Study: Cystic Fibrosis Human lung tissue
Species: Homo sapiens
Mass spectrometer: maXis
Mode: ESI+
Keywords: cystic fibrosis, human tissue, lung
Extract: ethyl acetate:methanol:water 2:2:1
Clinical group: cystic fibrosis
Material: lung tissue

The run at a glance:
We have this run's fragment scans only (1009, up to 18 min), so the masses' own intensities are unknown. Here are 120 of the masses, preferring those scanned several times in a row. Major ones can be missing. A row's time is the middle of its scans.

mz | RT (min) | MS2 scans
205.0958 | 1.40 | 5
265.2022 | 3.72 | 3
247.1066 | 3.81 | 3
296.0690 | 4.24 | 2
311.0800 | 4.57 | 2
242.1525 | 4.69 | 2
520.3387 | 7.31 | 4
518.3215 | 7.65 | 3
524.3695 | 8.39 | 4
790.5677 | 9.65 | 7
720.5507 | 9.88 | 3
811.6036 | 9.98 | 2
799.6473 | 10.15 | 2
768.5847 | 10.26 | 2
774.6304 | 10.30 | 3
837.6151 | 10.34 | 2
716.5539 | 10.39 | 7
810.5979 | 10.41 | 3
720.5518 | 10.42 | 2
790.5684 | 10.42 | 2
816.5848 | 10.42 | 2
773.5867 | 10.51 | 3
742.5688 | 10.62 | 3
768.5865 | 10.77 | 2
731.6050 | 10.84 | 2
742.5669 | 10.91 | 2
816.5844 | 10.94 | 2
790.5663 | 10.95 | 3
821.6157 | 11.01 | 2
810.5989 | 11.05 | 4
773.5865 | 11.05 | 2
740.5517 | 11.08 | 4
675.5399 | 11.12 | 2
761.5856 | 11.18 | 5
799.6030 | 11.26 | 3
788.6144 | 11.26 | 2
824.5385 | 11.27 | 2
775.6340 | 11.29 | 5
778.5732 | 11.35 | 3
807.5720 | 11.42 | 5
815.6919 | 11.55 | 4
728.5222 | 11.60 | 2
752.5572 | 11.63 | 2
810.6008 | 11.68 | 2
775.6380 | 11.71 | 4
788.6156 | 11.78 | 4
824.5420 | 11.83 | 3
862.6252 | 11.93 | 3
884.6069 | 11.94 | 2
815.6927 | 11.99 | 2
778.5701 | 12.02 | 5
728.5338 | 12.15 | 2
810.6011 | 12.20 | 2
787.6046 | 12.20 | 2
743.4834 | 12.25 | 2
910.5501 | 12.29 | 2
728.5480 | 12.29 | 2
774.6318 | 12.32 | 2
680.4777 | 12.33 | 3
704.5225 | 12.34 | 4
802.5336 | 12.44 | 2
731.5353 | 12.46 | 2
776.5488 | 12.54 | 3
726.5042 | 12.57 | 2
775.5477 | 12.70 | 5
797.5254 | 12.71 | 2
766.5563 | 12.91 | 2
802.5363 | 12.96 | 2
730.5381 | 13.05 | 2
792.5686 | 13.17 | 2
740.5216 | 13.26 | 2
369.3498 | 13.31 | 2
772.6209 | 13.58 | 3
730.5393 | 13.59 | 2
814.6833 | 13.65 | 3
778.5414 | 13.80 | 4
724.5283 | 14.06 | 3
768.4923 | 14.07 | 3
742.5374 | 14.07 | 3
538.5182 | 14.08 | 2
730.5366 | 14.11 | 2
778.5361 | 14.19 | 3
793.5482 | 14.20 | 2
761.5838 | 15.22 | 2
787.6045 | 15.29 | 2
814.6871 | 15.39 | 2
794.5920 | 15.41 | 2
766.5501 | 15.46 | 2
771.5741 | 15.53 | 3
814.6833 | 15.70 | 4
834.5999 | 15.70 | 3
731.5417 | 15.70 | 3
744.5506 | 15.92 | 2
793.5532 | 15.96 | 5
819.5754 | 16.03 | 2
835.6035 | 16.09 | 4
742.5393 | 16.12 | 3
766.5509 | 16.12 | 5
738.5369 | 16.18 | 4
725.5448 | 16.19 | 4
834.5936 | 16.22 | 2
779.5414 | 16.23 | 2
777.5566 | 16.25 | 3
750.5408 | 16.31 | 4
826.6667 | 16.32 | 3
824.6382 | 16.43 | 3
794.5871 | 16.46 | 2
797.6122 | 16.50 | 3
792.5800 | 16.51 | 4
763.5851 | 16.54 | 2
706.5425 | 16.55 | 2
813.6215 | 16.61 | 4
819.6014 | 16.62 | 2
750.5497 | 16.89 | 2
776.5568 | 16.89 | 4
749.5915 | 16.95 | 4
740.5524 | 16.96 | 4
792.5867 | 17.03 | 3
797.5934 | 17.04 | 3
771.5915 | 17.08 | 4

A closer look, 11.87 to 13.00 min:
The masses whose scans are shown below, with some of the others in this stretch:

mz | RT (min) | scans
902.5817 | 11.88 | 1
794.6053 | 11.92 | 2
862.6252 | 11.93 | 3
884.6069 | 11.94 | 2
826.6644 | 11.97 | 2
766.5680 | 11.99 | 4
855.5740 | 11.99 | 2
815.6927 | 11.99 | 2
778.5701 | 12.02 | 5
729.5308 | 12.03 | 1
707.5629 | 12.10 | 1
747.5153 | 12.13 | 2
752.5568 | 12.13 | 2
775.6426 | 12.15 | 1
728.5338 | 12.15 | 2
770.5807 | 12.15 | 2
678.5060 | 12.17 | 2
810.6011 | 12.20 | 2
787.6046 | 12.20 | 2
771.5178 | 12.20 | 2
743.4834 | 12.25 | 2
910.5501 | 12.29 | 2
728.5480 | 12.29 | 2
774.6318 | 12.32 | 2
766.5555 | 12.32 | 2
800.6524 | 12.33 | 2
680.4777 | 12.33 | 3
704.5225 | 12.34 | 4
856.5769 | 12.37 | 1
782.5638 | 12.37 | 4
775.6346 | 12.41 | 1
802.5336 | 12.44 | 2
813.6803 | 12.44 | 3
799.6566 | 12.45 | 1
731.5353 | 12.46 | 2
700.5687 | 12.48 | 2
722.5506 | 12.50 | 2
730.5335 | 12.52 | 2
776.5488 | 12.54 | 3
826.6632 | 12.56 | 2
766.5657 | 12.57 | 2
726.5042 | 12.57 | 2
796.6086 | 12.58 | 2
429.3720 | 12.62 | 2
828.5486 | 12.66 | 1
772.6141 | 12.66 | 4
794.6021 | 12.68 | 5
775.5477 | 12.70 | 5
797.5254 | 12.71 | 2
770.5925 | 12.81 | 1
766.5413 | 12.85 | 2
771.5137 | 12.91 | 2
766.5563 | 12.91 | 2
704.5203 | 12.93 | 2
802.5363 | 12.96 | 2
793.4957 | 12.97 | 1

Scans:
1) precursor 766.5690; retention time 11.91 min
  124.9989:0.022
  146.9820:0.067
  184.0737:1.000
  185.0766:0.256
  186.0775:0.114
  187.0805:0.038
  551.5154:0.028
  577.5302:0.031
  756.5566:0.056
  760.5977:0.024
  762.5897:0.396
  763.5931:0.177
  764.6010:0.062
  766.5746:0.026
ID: The ion is C44H81NO7P+. Estimated probability 0.96. Class: Glycerophospholipids. A better scan would help confirm this.

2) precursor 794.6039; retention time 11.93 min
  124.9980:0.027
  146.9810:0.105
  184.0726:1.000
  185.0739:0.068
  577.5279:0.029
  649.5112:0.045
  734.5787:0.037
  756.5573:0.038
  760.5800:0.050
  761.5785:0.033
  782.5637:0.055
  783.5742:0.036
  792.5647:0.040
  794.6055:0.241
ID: Likely formula C46H84NO7P ([M+H]+, ion C46H85NO7P+). Estimated probability 0.87. Class: Glycerophospholipids. A better scan would help confirm this.

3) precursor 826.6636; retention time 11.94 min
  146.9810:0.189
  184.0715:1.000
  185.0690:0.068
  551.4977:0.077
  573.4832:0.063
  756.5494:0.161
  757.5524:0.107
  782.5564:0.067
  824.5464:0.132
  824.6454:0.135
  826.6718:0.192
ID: Likely formula C48H92NO7P ([M+H]+, ion C48H93NO7P+). Estimated probability 0.83.
Peaks: 826.6718: C48H93NO7P+ (precursor); 573.4832: C37H65O4+; 551.4977: C35H67O4+

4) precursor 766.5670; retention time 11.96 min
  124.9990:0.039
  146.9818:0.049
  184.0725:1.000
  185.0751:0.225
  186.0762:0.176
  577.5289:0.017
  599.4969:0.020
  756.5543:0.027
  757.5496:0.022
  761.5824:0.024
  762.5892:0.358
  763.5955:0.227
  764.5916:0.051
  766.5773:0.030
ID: Best ion formula, uncertain: C44H81NO7P+. Estimated probability 0.87. Class: Glycerophospholipids. A better scan would help confirm this.

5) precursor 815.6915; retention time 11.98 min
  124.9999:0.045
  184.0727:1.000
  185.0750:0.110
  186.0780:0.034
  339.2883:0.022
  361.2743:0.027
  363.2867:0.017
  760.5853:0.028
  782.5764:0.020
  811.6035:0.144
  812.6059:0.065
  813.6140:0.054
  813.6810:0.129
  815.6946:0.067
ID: Likely formula C47H95N2O6P ([M+H]+, ion C47H96N2O6P+). A better scan would help confirm this. Estimated probability 0.72.

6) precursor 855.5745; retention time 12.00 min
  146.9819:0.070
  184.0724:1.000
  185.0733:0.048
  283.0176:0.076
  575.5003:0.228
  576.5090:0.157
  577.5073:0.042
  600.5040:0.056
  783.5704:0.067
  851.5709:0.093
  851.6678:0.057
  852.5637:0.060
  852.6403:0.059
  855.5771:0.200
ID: Tentatively the lipid PC 42:10 (C50H80NO8P, [M+H]+). The selected precursor is its M+1 isotope peak. Estimated probability 0.64.

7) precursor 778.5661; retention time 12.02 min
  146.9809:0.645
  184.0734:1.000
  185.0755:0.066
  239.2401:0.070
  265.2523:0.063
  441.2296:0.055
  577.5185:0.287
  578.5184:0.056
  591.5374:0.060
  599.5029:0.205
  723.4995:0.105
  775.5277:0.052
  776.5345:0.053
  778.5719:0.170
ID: Best ion formula, uncertain: C45H81NO7P+. A better scan would help confirm this. Estimated probability 0.57.
Peaks: 778.5719: C45H81NO7P+ (precursor); 599.5029: C39H67O4+; 577.5185: C37H69O4+; 265.2523: C18H33O+

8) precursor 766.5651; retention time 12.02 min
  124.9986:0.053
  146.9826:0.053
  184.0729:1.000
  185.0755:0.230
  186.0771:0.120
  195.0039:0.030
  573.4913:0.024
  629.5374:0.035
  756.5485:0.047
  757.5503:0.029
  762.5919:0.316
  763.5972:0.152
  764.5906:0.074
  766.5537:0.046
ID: Best ion formula, uncertain: C40H81NO10P+. A better scan would help confirm this. Estimated probability 0.71.

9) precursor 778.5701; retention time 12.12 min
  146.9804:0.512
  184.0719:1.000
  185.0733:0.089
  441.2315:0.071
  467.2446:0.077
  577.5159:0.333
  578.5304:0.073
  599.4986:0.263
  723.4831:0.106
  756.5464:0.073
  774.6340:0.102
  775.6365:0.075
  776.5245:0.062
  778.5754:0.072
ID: Likely formula C45H80NO7P ([M+H]+, ion C45H81NO7P+). A better scan would help confirm this. Estimated probability 0.75.
Peaks: 778.5754: C45H81NO7P+ (precursor); 599.4986: C39H67O4+; 578.5304: C40H68NO+; 577.5159: C37H69O4+

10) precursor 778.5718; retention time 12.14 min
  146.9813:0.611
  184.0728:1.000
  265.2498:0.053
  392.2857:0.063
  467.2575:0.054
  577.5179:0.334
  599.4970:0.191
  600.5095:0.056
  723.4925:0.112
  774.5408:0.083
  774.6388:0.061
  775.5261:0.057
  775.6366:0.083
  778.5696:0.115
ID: Likely formula C45H80NO7P ([M+H]+, ion C45H81NO7P+). A better scan would help confirm this. Estimated probability 0.75.
Peaks: 778.5696: C45H81NO7P+ (precursor); 577.5179: C37H69O4+; 467.2575: C25H40O6P+; 265.2498: C18H33O+

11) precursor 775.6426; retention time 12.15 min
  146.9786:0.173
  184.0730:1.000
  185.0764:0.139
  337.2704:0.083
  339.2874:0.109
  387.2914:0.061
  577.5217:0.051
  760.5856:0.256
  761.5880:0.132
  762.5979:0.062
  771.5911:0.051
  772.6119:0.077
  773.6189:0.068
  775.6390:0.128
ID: Probably PC O-36:1, C44H88NO7P, as [M+H]+. The selected precursor is its M+1 isotope peak. Estimated probability 0.76.

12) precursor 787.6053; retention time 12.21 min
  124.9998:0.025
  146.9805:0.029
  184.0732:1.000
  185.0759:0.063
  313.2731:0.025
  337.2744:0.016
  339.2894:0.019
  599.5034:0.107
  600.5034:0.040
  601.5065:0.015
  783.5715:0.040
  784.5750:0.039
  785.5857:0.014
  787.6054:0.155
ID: The ion is C44H85NO8P+. Estimated probability 0.91. Class: Glycerophospholipids. The selected precursor is its M+1 isotope peak.

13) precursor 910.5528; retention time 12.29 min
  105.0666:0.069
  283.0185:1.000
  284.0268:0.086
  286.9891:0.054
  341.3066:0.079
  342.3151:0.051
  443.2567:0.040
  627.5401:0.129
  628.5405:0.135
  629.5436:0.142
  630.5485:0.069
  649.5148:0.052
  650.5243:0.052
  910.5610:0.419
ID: Tentatively the lipid PI 38:4 (C47H83O13P, [M+Na]+). The selected precursor is its M+1 isotope peak. Estimated probability 0.51.

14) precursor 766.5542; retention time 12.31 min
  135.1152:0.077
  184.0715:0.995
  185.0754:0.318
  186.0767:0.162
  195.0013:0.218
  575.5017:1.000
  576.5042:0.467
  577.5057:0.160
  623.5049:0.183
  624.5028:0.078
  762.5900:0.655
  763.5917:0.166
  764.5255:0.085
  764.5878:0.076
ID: Likely formula C40H80NO10P ([M+H]+, ion C40H81NO10P+). Estimated probability 0.79. Class: Glycerophospholipids. A better scan would help confirm this.
Peaks: 575.5017: C37H67O4+; 135.1152: C10H15+

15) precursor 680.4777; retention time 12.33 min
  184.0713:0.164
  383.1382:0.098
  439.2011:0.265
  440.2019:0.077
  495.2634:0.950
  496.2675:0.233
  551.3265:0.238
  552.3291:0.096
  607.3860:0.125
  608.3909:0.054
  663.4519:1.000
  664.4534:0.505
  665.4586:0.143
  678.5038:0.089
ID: [M+NH4]+ of C42H63O4P, probably Tris(2,4-di-tert-butylphenyl)phosphate, CC(C)(C)c1ccc(OP(=O)(Oc2ccc(C(C)(C)C)cc2C(C)(C)C)Oc2ccc(C(C)(C)C)cc2C(C)(C)C)c(C(C)(C)C)c1. Estimated probability 0.83. Class: Organic phosphoric acids and derivatives.
Peaks: 663.4519: C42H64O4P+ (NH3 lost); 607.3860: C38H56O4P+ (C4H11N lost); 551.3265: C34H48O4P+; 495.2634: C30H40O4P+; 439.2011: C26H32O4P+; 383.1382: C22H24O4P+
Chance of each structure for C42H63O4P [M+NH4]+: Tris(2,4-di-tert-butylphenyl)phosphate, CC(C)(C)c1ccc(OP(=O)(Oc2ccc(C(C)(C)C)cc2C(C)(C)C)Oc2ccc(C(C)(C)C)cc2C(C)(C)C)c(C(C)(C)C)c1, p=0.83; not listed, p=0.17

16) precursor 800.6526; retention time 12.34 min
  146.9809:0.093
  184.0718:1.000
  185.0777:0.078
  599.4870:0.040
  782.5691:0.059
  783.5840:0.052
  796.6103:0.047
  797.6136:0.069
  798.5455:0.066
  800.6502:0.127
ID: Tentatively the lipid PC O-38:2 (C46H90NO7P, [M+H]+). A better scan would help confirm this. Estimated probability 0.69.

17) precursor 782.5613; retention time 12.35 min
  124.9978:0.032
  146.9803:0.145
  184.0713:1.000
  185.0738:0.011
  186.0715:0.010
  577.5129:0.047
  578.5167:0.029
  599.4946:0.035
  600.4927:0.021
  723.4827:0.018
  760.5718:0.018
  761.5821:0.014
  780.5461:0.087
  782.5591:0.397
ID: Best ion formula, uncertain: C42H82NNaO8P+. This ion alone may not settle the call. Estimated probability 0.76.

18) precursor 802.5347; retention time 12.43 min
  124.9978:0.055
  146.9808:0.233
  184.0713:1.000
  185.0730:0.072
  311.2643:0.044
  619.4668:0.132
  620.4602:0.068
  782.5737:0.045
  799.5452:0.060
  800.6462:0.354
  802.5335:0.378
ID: Likely formula C46H76NO8P ([M+H]+, ion C46H77NO8P+). Estimated probability 0.82. Class: Glycerophospholipids. A better scan would help confirm this.

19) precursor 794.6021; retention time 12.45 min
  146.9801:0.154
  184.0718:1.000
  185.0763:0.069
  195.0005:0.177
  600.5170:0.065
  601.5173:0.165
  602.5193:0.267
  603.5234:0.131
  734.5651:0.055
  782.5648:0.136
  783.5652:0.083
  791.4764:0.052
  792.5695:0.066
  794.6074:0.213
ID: Likely formula C46H84NO7P ([M+H]+, ion C46H85NO7P+). Estimated probability 0.76.
Peaks: 794.6074: C46H85NO7P+ (precursor); 602.5193: C35H73NO4P+; 601.5173: C39H69O4+

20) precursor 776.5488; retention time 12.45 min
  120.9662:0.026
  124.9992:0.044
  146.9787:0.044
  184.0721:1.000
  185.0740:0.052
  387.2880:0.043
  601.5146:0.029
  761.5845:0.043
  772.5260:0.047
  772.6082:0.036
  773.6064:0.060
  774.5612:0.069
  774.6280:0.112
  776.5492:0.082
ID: Tentatively the lipid PS 35:1 (C41H78NO10P, [M+H]+). A better scan would help confirm this. Estimated probability 0.55.
Peaks: 776.5492: C41H79NO10P+ (precursor); 387.2880: C25H39O3+

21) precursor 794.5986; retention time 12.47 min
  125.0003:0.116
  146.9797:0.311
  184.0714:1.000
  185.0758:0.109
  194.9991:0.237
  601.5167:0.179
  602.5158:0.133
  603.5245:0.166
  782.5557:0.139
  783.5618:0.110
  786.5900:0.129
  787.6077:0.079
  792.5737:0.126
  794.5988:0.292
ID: Probably PC O-38:5, C46H84NO7P, as [M+H]+. A better scan would help confirm this. Estimated probability 0.70.
Peaks: 794.5988: C46H85NO7P+ (precursor); 601.5167: C39H69O4+

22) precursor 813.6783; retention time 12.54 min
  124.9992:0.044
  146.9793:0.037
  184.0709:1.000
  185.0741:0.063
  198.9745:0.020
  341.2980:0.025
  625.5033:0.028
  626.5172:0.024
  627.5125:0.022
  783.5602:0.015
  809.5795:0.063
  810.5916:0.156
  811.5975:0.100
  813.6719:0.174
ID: The ion is C47H94N2O6P+. Some main peaks are unassigned, so the spectrum may be mixed.

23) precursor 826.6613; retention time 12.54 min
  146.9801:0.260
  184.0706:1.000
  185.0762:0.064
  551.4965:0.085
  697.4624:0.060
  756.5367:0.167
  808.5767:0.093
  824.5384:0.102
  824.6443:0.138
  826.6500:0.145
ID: Best ion formula, uncertain: C48H93NO7P+. Estimated probability 0.88.

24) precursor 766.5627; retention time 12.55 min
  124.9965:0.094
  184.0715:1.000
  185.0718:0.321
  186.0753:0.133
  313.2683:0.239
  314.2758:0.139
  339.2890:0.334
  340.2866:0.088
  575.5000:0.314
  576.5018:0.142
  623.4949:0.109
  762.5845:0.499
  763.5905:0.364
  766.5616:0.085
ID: Best ion formula, uncertain: C40H81NO10P+. This ion alone may not settle the call. Estimated probability 0.76.
Peaks: 766.5616: C40H81NO10P+ (precursor); 623.4949: C34H72O7P+; 575.5000: C37H67O4+; 339.2890: C21H39O3+

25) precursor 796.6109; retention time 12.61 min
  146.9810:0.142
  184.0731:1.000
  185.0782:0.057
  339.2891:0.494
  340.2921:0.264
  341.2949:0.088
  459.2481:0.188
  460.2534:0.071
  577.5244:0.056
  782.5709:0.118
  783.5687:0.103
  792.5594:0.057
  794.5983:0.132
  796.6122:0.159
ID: Tentatively the lipid PC O-38:5 (C46H84NO7P, [M+H]+). The selected precursor is its M+2 isotope peak. Estimated probability 0.55.

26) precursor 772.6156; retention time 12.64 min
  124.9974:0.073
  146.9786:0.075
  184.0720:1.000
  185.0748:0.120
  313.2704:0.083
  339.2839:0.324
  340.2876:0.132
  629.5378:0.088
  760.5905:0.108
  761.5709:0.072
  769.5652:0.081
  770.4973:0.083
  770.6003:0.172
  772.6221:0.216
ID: Tentatively the lipid PC O-36:2 (C44H86NO7P, [M+H]+). A better scan would help confirm this. Estimated probability 0.62.
Peaks: 772.6221: C44H87NO7P+ (precursor); 313.2704: C19H37O3+

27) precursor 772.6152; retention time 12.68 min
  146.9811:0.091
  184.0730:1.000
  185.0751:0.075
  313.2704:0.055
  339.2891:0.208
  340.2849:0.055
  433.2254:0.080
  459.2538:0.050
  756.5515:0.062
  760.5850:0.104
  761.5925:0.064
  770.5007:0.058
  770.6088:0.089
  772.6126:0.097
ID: Tentatively the lipid PC O-36:2 (C44H86NO7P, [M+H]+). A better scan would help confirm this. Estimated probability 0.55.
Peaks: 340.2849: C20H38NO3+; 339.2891: C21H39O3+; 313.2704: C19H37O3+

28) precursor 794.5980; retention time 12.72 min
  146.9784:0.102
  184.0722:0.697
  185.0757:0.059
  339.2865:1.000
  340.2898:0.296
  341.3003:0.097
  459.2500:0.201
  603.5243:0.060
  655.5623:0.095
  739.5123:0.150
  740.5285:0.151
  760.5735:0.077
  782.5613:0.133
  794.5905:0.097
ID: Probably PC O-38:5, C46H84NO7P, as [M+H]+. A better scan would help confirm this. Estimated probability 0.84.
Peaks: 655.5623: C43H75O4+; 459.2500: C23H40O7P+; 339.2865: C21H39O3+

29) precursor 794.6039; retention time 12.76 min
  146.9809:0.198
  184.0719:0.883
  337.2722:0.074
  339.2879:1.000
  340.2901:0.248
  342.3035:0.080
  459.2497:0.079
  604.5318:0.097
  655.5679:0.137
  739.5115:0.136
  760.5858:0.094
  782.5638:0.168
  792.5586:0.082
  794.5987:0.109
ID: Probably PC O-38:5, C46H84NO7P, as [M+H]+. A better scan would help confirm this. Estimated probability 0.90.
Peaks: 794.5987: C46H85NO7P+ (precursor); 655.5679: C43H75O4+; 459.2497: C23H40O7P+; 339.2879: C21H39O3+; 337.2722: C21H37O3+

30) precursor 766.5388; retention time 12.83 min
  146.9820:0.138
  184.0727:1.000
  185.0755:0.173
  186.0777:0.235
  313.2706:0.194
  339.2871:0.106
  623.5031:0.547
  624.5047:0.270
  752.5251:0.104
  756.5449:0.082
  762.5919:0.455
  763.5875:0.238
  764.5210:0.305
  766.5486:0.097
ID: Best ion formula, uncertain: C43H77NO8P+. Estimated probability 0.82. Class: Glycerophospholipids.
Peaks: 752.5251: C42H75NO8P+ (CH2 lost); 339.2871: C21H39O3+; 313.2706: C19H37O3+

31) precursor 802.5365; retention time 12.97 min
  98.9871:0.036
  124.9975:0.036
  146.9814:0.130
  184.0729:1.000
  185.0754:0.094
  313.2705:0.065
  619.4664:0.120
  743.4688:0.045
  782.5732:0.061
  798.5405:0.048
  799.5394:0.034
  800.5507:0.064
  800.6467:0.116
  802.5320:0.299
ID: The ion is C44H78NNaO8P+. A better scan would help confirm this. Estimated probability 0.92.
Peaks: 802.5320: C44H78NNaO8P+ (precursor); 313.2705: C19H37O3+

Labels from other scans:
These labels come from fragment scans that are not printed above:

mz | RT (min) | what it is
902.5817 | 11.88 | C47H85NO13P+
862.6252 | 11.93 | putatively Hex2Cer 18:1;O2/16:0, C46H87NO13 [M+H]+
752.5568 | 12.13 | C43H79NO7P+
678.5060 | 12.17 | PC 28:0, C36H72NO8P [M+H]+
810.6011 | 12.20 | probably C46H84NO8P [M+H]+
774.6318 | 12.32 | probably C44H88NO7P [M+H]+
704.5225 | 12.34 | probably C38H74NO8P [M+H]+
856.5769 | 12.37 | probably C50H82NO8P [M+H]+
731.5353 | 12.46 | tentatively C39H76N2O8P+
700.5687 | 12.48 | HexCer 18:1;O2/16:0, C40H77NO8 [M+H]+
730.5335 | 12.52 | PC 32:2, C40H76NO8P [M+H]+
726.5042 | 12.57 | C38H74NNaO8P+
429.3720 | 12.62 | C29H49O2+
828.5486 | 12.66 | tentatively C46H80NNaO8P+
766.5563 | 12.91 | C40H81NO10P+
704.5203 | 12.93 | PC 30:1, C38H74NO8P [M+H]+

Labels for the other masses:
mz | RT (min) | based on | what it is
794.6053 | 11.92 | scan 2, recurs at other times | probably C46H84NO7P [M+H]+ (perhaps background, or a peak's tail)
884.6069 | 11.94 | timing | probably [M+Na]+ of the molecule that gives 862.6252 (putatively Hex2Cer 18:1;O2/16:0)
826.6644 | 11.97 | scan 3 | probably C48H92NO7P [M+H]+
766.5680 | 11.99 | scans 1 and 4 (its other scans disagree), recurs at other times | probably C44H81NO7P+ (perhaps background, or a peak's tail)
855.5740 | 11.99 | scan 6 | perhaps an isotope peak of C50H81NO8P+
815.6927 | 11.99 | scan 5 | probably C47H95N2O6P [M+H]+
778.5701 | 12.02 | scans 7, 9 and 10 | probably C45H80NO7P [M+H]+
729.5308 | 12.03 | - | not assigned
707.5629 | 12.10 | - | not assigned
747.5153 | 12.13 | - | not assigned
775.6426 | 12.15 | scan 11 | perhaps an isotope peak of C44H89NO7P+
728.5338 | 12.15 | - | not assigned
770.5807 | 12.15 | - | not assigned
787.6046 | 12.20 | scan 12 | perhaps an isotope peak of C44H85NO8P+
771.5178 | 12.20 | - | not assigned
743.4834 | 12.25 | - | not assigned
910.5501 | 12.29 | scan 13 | perhaps an isotope peak of C47H83NaO13P+
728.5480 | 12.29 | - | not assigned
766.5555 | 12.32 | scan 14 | probably C40H80NO10P [M+H]+
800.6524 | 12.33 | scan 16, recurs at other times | tentatively PC O-38:2, C46H90NO7P [M+H]+ (perhaps background, or a peak's tail)
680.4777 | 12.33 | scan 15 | likely Tris(2,4-di-tert-butylphenyl)phosphate, C42H63O4P [M+NH4]+, usually a lab contaminant
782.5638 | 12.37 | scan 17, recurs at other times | tentatively C42H82NNaO8P+ (perhaps background, or a peak's tail)
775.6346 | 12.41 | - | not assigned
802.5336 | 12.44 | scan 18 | probably C46H76NO8P [M+H]+
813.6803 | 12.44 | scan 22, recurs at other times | probably C47H94N2O6P+ (the spectrum may be mixed) (perhaps background, or a peak's tail)
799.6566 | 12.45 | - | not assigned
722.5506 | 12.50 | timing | probably [M+Na]+ of the molecule that gives 700.5687 (HexCer 18:1;O2/16:0)
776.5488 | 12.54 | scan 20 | tentatively PS 35:1, C41H78NO10P [M+H]+
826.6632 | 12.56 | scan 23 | tentatively C48H93NO7P+
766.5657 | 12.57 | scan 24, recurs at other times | tentatively C40H81NO10P+ (perhaps background, or a peak's tail)
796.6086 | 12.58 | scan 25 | perhaps an isotope peak of C46H85NO7P+
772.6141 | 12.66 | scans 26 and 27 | tentatively PC O-36:2, C44H86NO7P [M+H]+
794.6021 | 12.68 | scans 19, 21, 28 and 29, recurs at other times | likely PC O-38:5, C46H84NO7P [M+H]+ (perhaps background, or a peak's tail)
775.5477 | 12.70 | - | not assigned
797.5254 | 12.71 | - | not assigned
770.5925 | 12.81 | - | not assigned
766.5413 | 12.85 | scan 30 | tentatively C43H77NO8P+
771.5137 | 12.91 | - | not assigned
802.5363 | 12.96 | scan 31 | probably C44H78NNaO8P+
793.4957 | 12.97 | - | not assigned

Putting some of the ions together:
- At 11.93 min, 2 masses probably come from one molecule, putatively Hex2Cer 18:1;O2/16:0 (C46H87NO13): 862.6252 [M+H]+ and 884.6069 [M+Na]+.
- At 12.48 min, 2 masses probably come from one molecule, HexCer 18:1;O2/16:0 (C40H77NO8): 700.5687 [M+H]+ and 722.5506 [M+Na]+.